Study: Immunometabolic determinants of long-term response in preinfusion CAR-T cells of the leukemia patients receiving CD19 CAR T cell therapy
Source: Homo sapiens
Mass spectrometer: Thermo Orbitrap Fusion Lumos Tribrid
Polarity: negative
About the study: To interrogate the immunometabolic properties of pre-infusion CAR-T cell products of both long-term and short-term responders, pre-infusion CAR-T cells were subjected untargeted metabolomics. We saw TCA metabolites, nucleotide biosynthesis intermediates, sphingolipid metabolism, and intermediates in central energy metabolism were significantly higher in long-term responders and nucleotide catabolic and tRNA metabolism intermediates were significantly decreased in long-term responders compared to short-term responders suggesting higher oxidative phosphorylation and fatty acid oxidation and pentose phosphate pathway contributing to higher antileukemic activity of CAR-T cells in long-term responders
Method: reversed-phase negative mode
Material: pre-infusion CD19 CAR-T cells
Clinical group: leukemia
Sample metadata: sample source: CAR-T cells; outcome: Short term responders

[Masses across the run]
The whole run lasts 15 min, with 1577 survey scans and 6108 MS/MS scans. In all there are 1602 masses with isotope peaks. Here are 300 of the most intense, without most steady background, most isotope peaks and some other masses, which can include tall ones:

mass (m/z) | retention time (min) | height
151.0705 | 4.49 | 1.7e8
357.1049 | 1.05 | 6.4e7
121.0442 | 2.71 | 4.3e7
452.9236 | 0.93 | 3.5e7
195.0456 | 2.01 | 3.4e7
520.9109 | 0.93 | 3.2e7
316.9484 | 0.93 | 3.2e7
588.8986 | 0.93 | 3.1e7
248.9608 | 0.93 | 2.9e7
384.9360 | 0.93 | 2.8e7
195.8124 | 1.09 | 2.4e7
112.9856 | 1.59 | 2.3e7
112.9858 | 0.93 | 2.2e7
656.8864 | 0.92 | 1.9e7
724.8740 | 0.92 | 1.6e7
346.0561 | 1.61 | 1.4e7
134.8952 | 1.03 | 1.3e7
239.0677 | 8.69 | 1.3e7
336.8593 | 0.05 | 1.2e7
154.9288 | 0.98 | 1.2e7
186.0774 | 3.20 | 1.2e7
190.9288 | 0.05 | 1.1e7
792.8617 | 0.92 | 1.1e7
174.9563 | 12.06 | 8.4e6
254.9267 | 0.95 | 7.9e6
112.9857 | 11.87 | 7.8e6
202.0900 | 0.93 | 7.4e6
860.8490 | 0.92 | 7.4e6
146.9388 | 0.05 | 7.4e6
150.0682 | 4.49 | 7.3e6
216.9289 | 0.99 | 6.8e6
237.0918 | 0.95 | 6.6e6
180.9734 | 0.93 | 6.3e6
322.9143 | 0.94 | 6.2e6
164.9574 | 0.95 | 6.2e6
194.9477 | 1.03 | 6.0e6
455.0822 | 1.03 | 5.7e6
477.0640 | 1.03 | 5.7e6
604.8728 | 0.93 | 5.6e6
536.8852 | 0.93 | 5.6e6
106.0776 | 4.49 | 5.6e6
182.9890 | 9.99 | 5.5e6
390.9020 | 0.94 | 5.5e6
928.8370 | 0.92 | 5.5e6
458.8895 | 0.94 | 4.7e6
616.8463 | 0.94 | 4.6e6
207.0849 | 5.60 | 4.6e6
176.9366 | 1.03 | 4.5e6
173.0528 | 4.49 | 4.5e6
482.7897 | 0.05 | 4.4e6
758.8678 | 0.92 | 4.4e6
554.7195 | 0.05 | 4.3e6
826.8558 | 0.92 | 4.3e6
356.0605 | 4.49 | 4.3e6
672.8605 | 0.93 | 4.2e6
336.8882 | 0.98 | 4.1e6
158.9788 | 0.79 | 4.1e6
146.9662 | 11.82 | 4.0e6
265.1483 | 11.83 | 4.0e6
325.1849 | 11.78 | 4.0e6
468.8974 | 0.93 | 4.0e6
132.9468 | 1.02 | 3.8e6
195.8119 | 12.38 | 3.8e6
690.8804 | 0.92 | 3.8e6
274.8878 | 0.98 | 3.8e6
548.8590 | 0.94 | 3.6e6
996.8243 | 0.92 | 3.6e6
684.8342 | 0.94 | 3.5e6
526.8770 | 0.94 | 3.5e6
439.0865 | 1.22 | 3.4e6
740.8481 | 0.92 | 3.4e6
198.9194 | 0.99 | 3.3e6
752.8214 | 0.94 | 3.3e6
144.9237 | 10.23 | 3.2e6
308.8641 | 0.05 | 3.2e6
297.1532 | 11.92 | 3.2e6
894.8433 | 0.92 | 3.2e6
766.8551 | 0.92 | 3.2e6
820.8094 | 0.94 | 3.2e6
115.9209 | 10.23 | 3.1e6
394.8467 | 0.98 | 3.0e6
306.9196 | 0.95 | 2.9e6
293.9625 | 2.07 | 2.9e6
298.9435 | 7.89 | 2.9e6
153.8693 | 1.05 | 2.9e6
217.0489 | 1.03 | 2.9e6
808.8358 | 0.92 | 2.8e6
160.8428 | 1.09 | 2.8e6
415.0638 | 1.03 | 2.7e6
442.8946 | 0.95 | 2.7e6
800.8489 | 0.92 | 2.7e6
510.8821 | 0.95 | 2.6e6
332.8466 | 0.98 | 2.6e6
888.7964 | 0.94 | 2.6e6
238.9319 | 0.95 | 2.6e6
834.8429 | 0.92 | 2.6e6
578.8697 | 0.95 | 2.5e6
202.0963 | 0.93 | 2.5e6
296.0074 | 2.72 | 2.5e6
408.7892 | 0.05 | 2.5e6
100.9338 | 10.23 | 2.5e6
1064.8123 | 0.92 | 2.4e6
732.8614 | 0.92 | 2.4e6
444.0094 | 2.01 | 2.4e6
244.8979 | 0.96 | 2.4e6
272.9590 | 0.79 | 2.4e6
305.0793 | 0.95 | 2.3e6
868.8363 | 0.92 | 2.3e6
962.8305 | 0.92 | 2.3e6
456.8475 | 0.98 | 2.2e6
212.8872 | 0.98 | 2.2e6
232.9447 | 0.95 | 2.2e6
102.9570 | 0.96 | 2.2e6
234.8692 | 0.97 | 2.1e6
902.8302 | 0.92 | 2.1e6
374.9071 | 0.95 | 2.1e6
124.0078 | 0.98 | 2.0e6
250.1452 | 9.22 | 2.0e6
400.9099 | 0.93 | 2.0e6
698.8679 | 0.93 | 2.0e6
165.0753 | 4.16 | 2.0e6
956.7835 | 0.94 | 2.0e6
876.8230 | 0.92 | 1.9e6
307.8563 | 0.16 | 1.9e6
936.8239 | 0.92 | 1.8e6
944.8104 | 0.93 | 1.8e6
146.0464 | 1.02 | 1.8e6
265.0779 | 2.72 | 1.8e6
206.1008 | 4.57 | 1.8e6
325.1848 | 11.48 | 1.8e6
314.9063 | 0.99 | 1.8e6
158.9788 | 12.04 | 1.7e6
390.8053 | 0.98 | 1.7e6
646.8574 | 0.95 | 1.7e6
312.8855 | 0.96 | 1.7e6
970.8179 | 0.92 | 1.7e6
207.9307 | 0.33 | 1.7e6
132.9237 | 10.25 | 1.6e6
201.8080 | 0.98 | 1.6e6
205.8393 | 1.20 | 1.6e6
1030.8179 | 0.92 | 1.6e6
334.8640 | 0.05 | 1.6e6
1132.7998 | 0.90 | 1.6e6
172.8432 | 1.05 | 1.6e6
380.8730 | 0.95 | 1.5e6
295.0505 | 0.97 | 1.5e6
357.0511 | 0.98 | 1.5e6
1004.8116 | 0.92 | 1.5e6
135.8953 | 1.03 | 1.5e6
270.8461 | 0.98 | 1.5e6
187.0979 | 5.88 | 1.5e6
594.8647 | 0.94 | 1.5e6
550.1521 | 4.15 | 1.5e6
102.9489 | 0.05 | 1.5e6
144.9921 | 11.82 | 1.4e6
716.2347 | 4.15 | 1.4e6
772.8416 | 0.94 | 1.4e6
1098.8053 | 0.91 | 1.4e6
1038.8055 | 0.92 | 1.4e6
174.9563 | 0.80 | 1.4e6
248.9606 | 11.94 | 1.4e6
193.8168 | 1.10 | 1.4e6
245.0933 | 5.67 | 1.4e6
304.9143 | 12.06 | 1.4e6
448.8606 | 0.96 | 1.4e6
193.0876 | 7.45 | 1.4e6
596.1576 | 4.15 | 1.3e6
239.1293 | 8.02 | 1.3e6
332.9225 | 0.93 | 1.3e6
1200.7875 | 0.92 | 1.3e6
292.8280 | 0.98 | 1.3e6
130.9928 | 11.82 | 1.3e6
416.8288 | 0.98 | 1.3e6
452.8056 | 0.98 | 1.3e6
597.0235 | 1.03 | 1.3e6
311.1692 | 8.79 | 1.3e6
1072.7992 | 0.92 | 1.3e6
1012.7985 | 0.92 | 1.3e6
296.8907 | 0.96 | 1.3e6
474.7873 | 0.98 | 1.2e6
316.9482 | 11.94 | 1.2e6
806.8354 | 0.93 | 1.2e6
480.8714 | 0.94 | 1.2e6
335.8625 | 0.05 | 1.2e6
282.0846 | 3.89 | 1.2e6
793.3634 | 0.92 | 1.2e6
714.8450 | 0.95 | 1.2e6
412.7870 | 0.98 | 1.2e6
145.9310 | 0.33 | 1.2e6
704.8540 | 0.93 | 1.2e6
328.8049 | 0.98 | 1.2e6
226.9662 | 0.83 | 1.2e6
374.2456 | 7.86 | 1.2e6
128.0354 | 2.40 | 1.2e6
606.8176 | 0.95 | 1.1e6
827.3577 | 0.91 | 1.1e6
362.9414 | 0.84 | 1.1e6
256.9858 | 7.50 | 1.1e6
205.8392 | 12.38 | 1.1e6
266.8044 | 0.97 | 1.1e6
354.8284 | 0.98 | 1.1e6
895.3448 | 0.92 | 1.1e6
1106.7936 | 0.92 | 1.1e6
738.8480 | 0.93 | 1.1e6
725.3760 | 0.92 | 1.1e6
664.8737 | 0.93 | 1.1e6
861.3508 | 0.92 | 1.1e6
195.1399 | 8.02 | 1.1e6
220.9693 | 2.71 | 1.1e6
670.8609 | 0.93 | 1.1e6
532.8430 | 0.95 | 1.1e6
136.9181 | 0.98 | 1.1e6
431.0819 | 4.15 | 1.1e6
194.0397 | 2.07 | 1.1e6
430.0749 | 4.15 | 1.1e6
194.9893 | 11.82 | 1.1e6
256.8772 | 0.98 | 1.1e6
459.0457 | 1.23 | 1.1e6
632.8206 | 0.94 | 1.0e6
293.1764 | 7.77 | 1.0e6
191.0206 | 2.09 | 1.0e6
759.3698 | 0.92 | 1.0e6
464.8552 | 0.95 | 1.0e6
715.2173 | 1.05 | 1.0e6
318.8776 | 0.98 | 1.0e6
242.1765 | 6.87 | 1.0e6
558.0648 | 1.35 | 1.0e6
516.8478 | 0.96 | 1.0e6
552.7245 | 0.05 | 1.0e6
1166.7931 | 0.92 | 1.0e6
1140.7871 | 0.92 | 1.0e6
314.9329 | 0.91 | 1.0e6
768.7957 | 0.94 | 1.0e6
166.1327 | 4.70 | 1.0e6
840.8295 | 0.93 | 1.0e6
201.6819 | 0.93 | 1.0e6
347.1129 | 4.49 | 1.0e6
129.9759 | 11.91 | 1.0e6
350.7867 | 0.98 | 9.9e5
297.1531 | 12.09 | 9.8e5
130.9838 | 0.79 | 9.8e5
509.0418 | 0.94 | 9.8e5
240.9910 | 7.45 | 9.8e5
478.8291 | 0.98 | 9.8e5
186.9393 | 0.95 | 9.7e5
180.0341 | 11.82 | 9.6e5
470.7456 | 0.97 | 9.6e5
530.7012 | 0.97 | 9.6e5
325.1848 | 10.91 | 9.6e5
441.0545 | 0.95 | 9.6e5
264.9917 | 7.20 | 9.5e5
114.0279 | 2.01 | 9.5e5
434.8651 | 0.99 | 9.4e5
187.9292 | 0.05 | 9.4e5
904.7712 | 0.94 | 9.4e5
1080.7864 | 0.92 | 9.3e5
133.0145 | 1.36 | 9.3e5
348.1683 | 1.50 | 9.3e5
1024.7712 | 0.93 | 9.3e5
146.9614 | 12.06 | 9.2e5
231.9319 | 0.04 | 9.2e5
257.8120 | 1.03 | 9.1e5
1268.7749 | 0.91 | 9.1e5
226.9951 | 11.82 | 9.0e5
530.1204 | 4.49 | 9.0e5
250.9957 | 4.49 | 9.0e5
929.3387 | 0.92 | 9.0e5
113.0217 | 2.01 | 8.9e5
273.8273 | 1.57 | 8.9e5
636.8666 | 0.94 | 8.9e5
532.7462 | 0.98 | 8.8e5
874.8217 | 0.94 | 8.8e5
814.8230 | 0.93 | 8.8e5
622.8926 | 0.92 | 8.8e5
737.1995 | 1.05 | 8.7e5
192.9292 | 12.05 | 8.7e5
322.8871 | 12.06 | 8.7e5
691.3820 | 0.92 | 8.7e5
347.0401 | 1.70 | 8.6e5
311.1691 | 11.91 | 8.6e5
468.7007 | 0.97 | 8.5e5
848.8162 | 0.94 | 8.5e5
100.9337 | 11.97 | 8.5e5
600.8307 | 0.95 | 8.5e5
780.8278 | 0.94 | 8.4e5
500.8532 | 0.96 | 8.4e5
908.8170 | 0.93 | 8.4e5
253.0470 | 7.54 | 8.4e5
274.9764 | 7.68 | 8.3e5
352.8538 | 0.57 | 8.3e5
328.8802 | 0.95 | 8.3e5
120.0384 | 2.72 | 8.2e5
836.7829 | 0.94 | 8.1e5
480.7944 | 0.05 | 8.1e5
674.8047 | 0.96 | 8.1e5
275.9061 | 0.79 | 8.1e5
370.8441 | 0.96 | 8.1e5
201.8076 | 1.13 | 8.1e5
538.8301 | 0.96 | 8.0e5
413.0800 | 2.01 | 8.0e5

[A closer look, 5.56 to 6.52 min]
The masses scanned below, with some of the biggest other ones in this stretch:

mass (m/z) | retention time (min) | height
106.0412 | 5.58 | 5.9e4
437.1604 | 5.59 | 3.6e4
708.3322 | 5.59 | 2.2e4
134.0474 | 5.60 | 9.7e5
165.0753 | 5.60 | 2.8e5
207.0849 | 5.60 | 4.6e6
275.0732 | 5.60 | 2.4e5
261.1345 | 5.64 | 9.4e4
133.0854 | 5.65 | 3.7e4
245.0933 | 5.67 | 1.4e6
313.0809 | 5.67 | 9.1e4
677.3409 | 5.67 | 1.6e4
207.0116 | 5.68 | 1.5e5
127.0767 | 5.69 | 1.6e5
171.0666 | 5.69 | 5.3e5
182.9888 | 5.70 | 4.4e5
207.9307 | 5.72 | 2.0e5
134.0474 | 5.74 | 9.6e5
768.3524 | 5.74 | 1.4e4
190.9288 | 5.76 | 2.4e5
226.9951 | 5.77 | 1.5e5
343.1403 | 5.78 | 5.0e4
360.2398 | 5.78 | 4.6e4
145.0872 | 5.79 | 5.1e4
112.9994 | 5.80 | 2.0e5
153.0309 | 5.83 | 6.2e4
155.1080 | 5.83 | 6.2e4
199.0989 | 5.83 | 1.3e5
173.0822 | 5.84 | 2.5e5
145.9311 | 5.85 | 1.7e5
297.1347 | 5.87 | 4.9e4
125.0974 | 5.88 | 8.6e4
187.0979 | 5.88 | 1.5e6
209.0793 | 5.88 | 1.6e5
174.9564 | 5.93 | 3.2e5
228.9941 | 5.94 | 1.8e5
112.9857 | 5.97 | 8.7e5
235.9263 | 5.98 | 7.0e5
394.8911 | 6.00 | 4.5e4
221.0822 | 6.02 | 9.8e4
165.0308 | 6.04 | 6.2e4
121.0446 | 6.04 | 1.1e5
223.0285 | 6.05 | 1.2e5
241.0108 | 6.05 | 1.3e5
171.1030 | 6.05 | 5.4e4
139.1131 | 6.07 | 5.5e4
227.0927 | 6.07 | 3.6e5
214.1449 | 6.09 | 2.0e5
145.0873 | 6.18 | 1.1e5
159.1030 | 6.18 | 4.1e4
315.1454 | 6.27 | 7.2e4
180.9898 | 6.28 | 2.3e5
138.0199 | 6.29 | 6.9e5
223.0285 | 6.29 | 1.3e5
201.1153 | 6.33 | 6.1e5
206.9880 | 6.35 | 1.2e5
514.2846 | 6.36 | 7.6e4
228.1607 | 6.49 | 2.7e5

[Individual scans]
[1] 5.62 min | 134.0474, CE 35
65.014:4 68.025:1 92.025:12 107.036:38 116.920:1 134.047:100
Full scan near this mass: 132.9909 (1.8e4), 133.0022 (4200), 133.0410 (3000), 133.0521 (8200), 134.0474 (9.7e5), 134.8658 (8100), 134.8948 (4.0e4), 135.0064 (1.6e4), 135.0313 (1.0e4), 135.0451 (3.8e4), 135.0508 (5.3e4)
[M-H]- of C5H5N5: Adenine, Nc1nc[nH]c2ncnc1-2. Confidence 0.95.
Fragment ions:
  m/z 65.014 C3HN2- (loss of C2H3N3)
  m/z 92.025 C4H2N3- (loss of CH2N2)
  m/z 107.036 C4H3N4- (loss of HCN)
  m/z 134.047 C5H4N5- precursor
Candidates for C5H5N5 [M-H]-, with the chance of each:
  95% Adenine, Nc1nc[nH]c2ncnc1-2
  5% none of these

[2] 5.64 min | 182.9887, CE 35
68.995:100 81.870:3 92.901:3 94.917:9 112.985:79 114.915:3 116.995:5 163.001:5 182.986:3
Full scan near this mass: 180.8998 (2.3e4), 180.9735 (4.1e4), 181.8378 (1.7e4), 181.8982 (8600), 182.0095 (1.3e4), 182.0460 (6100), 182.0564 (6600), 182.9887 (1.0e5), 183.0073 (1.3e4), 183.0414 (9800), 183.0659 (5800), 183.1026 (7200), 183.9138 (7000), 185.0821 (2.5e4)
Composition C3HF6O2-; not identified further. Confidence 0.92.
Fragment ions:
  m/z 68.995 CF3- (loss of C2HF3O2)
  m/z 112.985 C2F3O2- (loss of CHF3)
  m/z 182.986 C3HF6O2- precursor

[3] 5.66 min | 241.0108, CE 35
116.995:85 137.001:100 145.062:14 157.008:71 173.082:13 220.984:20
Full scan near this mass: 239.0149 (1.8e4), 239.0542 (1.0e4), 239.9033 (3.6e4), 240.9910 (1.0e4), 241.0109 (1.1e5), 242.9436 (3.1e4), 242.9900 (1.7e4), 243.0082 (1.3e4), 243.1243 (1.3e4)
Composition C6H4F7O2-; not identified further. Confidence 1.00.
Fragment ions:
  m/z 116.995 C5F3-
  m/z 137.001 C5HF4-
  m/z 157.008 C5H2F5- (loss of CH2F2O2)

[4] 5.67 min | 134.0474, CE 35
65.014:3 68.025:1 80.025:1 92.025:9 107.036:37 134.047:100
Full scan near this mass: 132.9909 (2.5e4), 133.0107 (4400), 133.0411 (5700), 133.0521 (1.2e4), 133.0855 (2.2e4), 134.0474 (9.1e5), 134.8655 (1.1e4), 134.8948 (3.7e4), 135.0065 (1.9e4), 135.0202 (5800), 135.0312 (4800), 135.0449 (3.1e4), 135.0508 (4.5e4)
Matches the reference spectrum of Adenine. Formula C5H5N5, ion [M-H]-, structure Nc1ncnc2[nH]cnc12.
Fragment ions:
  m/z 65.014 C3HN2- (loss of C2H3N3)
  m/z 80.025 C3H2N3- (loss of C2H2N2)
  m/z 92.025 C4H2N3- (loss of CH2N2)
  m/z 107.036 C4H3N4- (loss of HCN)
  m/z 134.047 C5H4N5- precursor

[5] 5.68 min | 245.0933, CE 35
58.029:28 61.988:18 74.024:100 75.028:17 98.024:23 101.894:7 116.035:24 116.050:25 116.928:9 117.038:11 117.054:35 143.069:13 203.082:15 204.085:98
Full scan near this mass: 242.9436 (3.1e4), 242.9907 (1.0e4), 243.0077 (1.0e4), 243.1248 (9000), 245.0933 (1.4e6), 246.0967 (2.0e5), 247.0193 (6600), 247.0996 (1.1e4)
Composition C13H13N2O3-; not identified further. Confidence 1.00.
Fragment ions:
  m/z 58.029 C2H4NO- (loss of C11H9NO2)
  m/z 74.024 C2H4NO2- (loss of C11H9NO)
  m/z 98.024 C4H4NO2- (loss of C9H9NO)
  m/z 116.035 C4H6NO3- (loss of C9H7N)
  m/z 116.050 C8H6N- (loss of C5H7NO3)
  m/z 203.082 C11H11N2O2- (loss of C2H2O)

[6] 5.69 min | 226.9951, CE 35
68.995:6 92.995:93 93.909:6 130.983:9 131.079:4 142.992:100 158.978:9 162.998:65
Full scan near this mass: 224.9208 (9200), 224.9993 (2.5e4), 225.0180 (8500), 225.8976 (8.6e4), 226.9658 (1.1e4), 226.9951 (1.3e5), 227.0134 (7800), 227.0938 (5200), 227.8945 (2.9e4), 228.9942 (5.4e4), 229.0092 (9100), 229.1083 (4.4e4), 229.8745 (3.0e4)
Composition C5H2F7O2-; not identified further. Confidence 0.99.
Fragment ions:
  m/z 68.995 CF3- (loss of C4H2F4O2)
  m/z 92.995 C3F3- (loss of C2H2F4O2)
  m/z 142.992 C4F5- (loss of CH2F2O2)
  m/z 162.998 C4HF6- (loss of CHFO2)

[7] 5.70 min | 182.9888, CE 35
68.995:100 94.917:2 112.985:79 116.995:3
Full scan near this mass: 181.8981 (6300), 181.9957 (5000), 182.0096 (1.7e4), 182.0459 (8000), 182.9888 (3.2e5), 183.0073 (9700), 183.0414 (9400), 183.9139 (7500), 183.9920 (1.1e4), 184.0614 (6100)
Composition C3HF6O2-; not identified further. Confidence 0.92.
Fragment ions:
  m/z 68.995 CF3- (loss of C2HF3O2)
  m/z 112.985 C2F3O2- (loss of CHF3)

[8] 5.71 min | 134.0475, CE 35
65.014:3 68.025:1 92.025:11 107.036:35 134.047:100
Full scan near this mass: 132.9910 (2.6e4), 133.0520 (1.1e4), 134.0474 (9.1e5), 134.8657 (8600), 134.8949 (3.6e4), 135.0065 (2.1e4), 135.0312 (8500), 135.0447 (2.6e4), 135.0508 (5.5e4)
[M-H]- of C5H5N5: Adenine, Nc1nc[nH]c2ncnc1-2. Confidence 0.95.
Fragment ions:
  m/z 65.014 C3HN2- (loss of C2H3N3)
  m/z 92.025 C4H2N3- (loss of CH2N2)
  m/z 107.036 C4H3N4- (loss of HCN)
  m/z 134.047 C5H4N5- precursor
Candidates for C5H5N5 [M-H]-, with the chance of each:
  95% Adenine, Nc1nc[nH]c2ncnc1-2
  5% none of these

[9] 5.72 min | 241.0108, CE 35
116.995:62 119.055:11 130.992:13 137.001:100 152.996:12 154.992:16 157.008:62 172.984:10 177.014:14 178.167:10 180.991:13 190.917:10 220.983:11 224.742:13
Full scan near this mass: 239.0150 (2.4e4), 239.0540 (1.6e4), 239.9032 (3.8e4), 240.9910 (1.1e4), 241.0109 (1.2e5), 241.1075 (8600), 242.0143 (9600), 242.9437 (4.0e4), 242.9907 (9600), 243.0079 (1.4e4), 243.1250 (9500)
Composition C6H4F7O2-; not identified further. Confidence 1.00.
Fragment ions:
  m/z 116.995 C5F3-
  m/z 137.001 C5HF4-
  m/z 152.996 C5HF4O-
  m/z 157.008 C5H2F5- (loss of CH2F2O2)
  m/z 172.984 C2F7O- (loss of C4H4O)
  m/z 177.014 C5H3F6- (loss of CHFO2)

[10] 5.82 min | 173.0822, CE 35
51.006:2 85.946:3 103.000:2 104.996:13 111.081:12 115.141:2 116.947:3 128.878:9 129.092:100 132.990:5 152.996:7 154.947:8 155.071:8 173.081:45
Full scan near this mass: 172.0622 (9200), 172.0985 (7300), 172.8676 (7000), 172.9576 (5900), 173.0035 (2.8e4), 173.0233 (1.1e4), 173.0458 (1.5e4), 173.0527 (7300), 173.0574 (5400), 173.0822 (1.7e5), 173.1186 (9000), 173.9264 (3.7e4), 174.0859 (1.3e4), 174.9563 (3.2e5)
Composition C8H13O4-; not identified further. Confidence 1.00.
Fragment ions:
  m/z 111.081 C7H11O- (loss of CH2O3)
  m/z 129.092 C7H13O2- (loss of CO2)
  m/z 155.071 C8H11O3- (loss of H2O)
  m/z 173.081 C8H13O4- precursor

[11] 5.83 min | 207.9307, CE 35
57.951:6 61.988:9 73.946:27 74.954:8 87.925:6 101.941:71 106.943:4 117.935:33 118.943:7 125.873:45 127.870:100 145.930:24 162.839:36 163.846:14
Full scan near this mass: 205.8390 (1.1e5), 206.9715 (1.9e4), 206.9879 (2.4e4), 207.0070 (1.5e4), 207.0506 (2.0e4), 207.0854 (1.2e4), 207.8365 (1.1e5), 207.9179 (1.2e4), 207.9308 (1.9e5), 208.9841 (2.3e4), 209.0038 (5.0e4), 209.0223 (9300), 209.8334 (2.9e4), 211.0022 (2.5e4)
Reads as inorganic or metal-containing ion. Confidence 0.80.

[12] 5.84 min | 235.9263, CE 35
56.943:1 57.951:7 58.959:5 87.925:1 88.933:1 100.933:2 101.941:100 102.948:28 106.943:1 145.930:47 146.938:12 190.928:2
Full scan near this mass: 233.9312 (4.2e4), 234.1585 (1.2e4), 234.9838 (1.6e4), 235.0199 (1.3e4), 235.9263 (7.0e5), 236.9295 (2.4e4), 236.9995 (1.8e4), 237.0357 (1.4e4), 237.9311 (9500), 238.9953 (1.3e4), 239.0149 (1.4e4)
Reads as inorganic or metal-containing ion. Confidence 0.80.

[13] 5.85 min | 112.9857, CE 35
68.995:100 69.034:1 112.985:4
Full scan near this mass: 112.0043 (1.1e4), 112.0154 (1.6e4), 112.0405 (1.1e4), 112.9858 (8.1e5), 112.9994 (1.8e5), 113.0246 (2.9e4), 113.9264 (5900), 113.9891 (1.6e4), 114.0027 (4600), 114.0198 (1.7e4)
[M-H]- of C2HF3O2, probably Trifluoroacetic acid, O=C(O)C(F)(F)F. This scan alone may not settle the call. Confidence 0.77.
Fragment ions:
  m/z 68.995 CF3- (loss of CO2)
  m/z 112.985 C2F3O2- precursor
Candidates for C2HF3O2 [M-H]-, with the chance of each:
  77% Trifluoroacetic acid, O=C(O)C(F)(F)F
  23% none of these

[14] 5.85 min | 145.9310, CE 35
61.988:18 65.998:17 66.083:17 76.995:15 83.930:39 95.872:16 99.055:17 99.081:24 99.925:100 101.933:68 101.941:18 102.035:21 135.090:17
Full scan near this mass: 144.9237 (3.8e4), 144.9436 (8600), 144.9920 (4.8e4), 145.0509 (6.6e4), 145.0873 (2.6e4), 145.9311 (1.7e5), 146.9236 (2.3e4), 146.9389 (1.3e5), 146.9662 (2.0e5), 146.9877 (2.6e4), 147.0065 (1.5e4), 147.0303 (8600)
Reads as inorganic or metal-containing ion. Confidence 0.80.

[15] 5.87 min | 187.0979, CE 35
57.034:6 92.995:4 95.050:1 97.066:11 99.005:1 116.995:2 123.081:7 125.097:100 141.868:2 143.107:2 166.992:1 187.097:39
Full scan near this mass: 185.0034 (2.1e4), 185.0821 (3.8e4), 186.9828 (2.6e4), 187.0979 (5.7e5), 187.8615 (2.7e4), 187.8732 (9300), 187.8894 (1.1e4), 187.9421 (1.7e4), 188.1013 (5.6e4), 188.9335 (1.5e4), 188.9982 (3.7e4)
Putatively Azelaic acid (C9H16O4, [M-H]-): C(CCCCCC(=O)O)CC(=O)O Ambiguous: Aspinonene (CC(O)C=CC(O)(CO)C1OC1C) fits too.
Fragment ions:
  m/z 57.034 C3H5O- (loss of C6H10O3)
  m/z 95.050 C6H7O- (loss of C3H8O3)
  m/z 97.066 C6H9O- (loss of C3H6O3)
  m/z 123.081 C8H11O- (loss of CH2O2 + H2O)
  m/z 125.097 C8H13O- (loss of CH2O3)
  m/z 143.107 C8H15O2- (loss of CO2)
  m/z 187.097 C9H15O4- precursor

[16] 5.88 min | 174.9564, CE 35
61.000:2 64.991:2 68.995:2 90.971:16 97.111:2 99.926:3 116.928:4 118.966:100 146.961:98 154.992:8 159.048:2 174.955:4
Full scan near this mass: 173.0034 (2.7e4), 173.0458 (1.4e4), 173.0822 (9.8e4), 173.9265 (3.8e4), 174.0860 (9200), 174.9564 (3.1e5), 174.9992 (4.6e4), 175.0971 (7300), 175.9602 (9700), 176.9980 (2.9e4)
Probably not a sample metabolite as such: calcium adduct ion, CaC3H3O6-. Confidence 0.89.

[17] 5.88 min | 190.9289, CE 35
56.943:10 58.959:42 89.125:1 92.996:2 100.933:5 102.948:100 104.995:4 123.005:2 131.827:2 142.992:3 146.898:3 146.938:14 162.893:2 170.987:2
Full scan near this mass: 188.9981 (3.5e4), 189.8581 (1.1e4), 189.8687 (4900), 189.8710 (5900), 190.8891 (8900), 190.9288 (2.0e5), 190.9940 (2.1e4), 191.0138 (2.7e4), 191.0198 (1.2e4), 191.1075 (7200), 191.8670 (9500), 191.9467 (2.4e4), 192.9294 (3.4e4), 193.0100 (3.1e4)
Reads as inorganic or metal-containing ion. Confidence 0.80.

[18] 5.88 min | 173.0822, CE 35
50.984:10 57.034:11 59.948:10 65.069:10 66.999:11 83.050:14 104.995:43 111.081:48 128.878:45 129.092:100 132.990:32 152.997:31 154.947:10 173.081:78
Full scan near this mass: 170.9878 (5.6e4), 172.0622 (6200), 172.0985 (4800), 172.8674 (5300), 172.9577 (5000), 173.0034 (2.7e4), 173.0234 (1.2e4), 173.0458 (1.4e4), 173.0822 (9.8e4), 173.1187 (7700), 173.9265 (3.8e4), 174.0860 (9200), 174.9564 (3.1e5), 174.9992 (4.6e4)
Composition C8H13O4-; not identified further.

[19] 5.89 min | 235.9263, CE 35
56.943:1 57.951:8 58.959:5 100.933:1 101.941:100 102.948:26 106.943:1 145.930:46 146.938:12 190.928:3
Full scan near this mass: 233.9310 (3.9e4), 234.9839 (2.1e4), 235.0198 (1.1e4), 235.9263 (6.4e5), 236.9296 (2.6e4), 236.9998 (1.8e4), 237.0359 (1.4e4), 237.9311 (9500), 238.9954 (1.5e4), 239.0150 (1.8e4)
Reads as inorganic or metal-containing ion. Confidence 0.80.

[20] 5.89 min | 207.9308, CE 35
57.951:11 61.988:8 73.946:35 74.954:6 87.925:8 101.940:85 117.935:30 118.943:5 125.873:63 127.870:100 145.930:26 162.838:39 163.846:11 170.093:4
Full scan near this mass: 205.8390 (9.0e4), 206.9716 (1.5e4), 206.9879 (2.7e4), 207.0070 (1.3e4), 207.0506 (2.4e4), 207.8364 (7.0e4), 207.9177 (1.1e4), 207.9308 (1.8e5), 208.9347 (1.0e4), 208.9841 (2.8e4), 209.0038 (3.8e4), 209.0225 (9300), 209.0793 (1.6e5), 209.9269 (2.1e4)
Reads as inorganic or metal-containing ion. Confidence 0.80.

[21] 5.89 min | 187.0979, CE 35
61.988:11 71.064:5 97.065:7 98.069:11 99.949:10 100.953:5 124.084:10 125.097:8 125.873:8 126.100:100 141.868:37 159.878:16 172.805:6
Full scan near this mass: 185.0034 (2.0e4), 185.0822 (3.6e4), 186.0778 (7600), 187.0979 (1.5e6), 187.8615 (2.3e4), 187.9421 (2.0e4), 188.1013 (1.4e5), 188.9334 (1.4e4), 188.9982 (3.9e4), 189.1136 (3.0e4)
Composition C9H15O4-; not identified further. Some main peaks are unassigned, so the spectrum may be mixed.

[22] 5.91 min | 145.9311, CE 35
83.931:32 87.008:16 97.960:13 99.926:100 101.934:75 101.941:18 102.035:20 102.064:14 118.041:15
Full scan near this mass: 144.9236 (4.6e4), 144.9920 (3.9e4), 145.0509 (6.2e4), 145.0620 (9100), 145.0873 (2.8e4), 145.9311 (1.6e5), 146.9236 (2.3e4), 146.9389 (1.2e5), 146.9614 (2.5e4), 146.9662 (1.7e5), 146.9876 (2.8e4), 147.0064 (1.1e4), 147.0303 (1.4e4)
Reads as inorganic or metal-containing ion. Confidence 0.80.

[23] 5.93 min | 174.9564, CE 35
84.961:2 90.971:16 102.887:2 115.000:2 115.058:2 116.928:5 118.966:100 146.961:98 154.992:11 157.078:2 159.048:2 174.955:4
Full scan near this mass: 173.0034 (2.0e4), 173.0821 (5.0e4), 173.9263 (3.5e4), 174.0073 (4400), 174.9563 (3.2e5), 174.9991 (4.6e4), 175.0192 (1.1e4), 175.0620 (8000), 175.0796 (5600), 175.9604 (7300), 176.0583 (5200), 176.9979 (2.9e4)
Probably not a sample metabolite as such: calcium adduct ion, CaC3H3O6-. Confidence 0.89.

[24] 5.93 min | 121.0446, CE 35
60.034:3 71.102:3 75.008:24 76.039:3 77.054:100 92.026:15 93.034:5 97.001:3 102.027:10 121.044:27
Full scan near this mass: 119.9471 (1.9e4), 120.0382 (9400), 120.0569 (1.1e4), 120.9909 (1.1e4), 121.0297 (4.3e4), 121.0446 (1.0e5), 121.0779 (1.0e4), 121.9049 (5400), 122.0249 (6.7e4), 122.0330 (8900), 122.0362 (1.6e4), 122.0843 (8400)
Neutral losses: CO2 to 77.054.

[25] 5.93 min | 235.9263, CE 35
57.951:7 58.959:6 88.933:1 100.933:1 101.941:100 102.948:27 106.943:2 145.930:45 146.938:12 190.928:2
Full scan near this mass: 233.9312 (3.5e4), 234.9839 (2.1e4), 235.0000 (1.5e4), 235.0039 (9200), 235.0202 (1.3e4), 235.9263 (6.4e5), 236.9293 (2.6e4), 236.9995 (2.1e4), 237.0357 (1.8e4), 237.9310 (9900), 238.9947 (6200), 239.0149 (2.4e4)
Reads as inorganic or metal-containing ion. Confidence 0.80.

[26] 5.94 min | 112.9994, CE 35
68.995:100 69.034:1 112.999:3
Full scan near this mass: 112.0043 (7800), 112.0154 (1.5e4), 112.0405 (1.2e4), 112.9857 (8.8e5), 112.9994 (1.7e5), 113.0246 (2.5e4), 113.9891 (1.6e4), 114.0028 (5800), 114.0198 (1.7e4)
Composition C3HN2O3-; not identified further. Some main peaks are unassigned, so the spectrum may be mixed. The spectrum may be mixed.

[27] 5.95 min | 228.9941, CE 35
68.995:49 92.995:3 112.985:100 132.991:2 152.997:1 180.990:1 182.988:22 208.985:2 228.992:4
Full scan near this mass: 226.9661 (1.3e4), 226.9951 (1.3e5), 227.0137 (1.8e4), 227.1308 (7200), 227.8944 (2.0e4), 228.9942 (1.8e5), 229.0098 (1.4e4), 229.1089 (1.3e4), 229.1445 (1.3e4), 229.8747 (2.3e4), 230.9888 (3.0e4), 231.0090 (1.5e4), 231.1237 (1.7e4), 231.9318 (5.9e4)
Composition C4H3F6O4-; not identified further. Confidence 0.99.
Fragment ions:
  m/z 68.995 CF3- (loss of C3H3F3O4)
  m/z 112.985 C2F3O2- (loss of C2H3F3O2)
  m/z 182.988 C3HF6O2- (loss of CH2O2)
  m/z 228.992 C4H3F6O4- precursor

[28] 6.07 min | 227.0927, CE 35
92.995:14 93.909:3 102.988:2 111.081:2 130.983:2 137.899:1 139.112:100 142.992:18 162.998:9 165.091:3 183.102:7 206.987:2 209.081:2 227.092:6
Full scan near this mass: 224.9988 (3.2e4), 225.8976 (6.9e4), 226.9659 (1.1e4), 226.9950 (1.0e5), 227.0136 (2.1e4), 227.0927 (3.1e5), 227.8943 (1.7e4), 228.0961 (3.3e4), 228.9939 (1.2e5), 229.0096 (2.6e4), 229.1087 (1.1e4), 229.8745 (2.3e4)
Likely formula C11H16O5 ([M-H]-, ion C11H15O5-). Confidence 0.99.
Fragment ions:
  m/z 139.112 C9H15O- (loss of C2O4)
  m/z 183.102 C10H15O3- (loss of CO2)
  m/z 227.092 C11H15O5- precursor
Candidates for C11H16O5 [M-H]-, with the chance of each:
  7% CC1=CC(=O)OC1(O)CCC(C)CC(=O)O
  93% none of these

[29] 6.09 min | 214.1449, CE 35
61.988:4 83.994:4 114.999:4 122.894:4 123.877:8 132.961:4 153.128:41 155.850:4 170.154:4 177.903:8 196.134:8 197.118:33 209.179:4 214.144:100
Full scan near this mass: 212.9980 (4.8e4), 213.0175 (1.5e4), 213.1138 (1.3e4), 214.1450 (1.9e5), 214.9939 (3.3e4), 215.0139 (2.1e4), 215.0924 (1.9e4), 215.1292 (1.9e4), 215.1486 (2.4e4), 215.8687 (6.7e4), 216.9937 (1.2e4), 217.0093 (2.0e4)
Likely formula C11H21NO3 ([M-H]-, ion C11H20NO3-). Confidence 0.96.
Fragment ions:
  m/z 153.128 C10H17O- (loss of CH3NO2)
  m/z 170.154 C10H20NO- (loss of CO2)
  m/z 196.134 C11H18NO2- (loss of H2O)
  m/z 197.118 C11H17O3- (loss of NH3)
  m/z 214.144 C11H20NO3- precursor
Candidates for C11H21NO3 [M-H]-, with the chance of each:
  15% 11-amino-11-oxoundecanoic acid, NC(=O)CCCCCCCCCC(=O)O (in silico)
  85% none of these

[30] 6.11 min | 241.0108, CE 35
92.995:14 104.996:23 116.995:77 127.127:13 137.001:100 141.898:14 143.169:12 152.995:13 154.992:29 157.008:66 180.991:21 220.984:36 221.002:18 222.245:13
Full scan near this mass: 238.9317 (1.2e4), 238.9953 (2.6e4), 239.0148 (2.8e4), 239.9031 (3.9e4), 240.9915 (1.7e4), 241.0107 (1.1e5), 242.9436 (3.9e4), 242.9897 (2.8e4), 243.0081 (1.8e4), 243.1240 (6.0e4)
Composition C6H4F7O2-; not identified further. Confidence 1.00.
Fragment ions:
  m/z 92.995 C3F3- (loss of C3H4F4O2)
  m/z 104.996 C4F3-
  m/z 116.995 C5F3-
  m/z 137.001 C5HF4-
  m/z 152.995 C5HF4O-
  m/z 157.008 C5H2F5- (loss of CH2F2O2)

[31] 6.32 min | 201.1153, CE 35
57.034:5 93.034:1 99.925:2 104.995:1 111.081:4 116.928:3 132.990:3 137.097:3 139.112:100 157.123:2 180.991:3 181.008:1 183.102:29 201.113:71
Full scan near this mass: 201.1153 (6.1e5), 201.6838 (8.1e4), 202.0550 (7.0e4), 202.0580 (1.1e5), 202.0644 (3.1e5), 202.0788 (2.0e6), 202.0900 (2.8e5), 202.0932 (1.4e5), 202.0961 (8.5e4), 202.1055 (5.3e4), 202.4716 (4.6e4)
Likely formula C10H18O4 ([M-H]-, ion C10H17O4-). Confidence 0.90.
Fragment ions:
  m/z 57.034 C3H5O- (loss of C7H12O3)
  m/z 111.081 C7H11O- (loss of C3H6O3)
  m/z 139.112 C9H15O- (loss of CH2O3)
  m/z 183.102 C10H15O3- (loss of H2O)
  m/z 201.113 C10H17O4- precursor
Candidates for C10H18O4 [M-H]-, with the chance of each:
  16% Sebacic acid, O=C(O)CCCCCCCCC(=O)O
  84% none of these

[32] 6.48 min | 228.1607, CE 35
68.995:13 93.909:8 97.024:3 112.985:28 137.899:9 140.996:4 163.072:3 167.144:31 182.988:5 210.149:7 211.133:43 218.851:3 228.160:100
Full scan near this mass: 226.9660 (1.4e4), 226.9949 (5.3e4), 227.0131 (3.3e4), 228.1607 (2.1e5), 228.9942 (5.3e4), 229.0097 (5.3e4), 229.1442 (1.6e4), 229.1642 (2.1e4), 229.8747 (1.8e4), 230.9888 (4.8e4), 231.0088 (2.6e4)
Likely formula C12H23NO3 ([M-H]-, ion C12H22NO3-). Confidence 0.98.
Fragment ions:
  m/z 167.144 C11H19O- (loss of CH3NO2)
  m/z 210.149 C12H20NO2- (loss of H2O)
  m/z 211.133 C12H19O3- (loss of NH3)
  m/z 228.160 C12H22NO3- precursor
Candidates for C12H23NO3 [M-H]-, with the chance of each:
  17% 12-amino-12-oxododecanoic acid, NC(=O)CCCCCCCCCCC(=O)O (in silico)
  83% none of these

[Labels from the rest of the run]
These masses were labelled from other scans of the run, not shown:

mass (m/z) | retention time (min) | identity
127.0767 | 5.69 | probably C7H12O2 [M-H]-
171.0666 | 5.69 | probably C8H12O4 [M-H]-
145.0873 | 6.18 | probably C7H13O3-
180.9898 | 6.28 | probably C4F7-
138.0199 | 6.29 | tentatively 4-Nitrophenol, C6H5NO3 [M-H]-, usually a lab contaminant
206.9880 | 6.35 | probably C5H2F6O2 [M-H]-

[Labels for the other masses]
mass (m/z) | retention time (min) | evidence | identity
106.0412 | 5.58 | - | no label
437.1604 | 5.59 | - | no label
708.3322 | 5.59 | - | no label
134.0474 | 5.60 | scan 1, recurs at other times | Adenine, C5H5N5 [M-H]- (perhaps background, or a peak's tail)
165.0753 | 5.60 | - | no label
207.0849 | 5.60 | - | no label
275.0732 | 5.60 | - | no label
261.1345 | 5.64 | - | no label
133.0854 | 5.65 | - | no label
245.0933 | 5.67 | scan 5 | C13H13N2O3-
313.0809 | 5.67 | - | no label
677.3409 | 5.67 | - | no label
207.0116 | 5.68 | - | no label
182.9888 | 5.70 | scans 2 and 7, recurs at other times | C3HF6O2- (perhaps background, or a peak's tail)
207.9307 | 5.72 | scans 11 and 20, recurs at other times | probably an inorganic or metal-containing ion (perhaps background, or a peak's tail)
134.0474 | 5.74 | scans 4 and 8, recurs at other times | putatively Adenine, C5H5N5 [M-H]- (perhaps background, or a peak's tail)
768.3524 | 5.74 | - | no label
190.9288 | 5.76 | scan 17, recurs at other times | probably an inorganic or metal-containing ion (perhaps background, or a peak's tail)
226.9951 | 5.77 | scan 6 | C5H2F7O2-
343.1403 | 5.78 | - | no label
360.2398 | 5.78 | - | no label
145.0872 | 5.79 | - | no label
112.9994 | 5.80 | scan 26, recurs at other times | probably C3HN2O3- (the spectrum may be mixed) (perhaps background, or a peak's tail)
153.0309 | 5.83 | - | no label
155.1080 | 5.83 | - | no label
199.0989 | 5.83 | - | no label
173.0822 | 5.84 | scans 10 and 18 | C8H13O4-
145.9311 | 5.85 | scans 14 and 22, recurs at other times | probably an inorganic or metal-containing ion (perhaps background, or a peak's tail)
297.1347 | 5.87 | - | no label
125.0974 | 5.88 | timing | probably an in-source fragment of the molecule that gives 187.0979 (putatively Azelaic acid or an isomer)
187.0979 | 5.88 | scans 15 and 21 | putatively Azelaic acid or an isomer, C9H16O4 [M-H]-
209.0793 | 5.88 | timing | probably [M+Na-2H]- of the molecule that gives 187.0979 (putatively Azelaic acid or an isomer)
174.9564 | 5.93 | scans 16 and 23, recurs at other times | probably a calcium adduct ion (perhaps background, or a peak's tail)
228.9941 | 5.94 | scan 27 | C4H3F6O4-
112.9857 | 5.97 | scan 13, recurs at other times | likely Trifluoroacetic acid, C2HF3O2 [M-H]-, usually a lab contaminant (perhaps background, or a peak's tail)
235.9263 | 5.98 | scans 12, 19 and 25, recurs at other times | probably an inorganic or metal-containing ion (perhaps background, or a peak's tail)
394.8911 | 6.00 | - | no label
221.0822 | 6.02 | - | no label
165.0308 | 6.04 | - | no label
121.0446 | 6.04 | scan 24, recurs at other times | no label (perhaps background, or a peak's tail)
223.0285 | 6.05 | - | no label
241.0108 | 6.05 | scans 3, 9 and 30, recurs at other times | C6H4F7O2- (perhaps background, or a peak's tail)
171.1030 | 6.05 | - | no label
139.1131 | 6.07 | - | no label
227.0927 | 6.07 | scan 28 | probably C11H16O5 [M-H]-
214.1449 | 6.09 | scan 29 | probably C11H21NO3 [M-H]-
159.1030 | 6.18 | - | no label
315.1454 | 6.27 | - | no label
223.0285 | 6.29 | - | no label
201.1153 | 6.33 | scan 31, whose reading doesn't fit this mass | no label
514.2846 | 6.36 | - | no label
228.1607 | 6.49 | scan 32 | probably C12H23NO3 [M-H]-

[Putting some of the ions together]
- At 5.88 min, 3 masses probably come from one molecule, putatively Azelaic acid or an isomer (C9H16O4): 187.0979 [M-H]-, 209.0793 [M+Na-2H]- and 125.0974 fragment.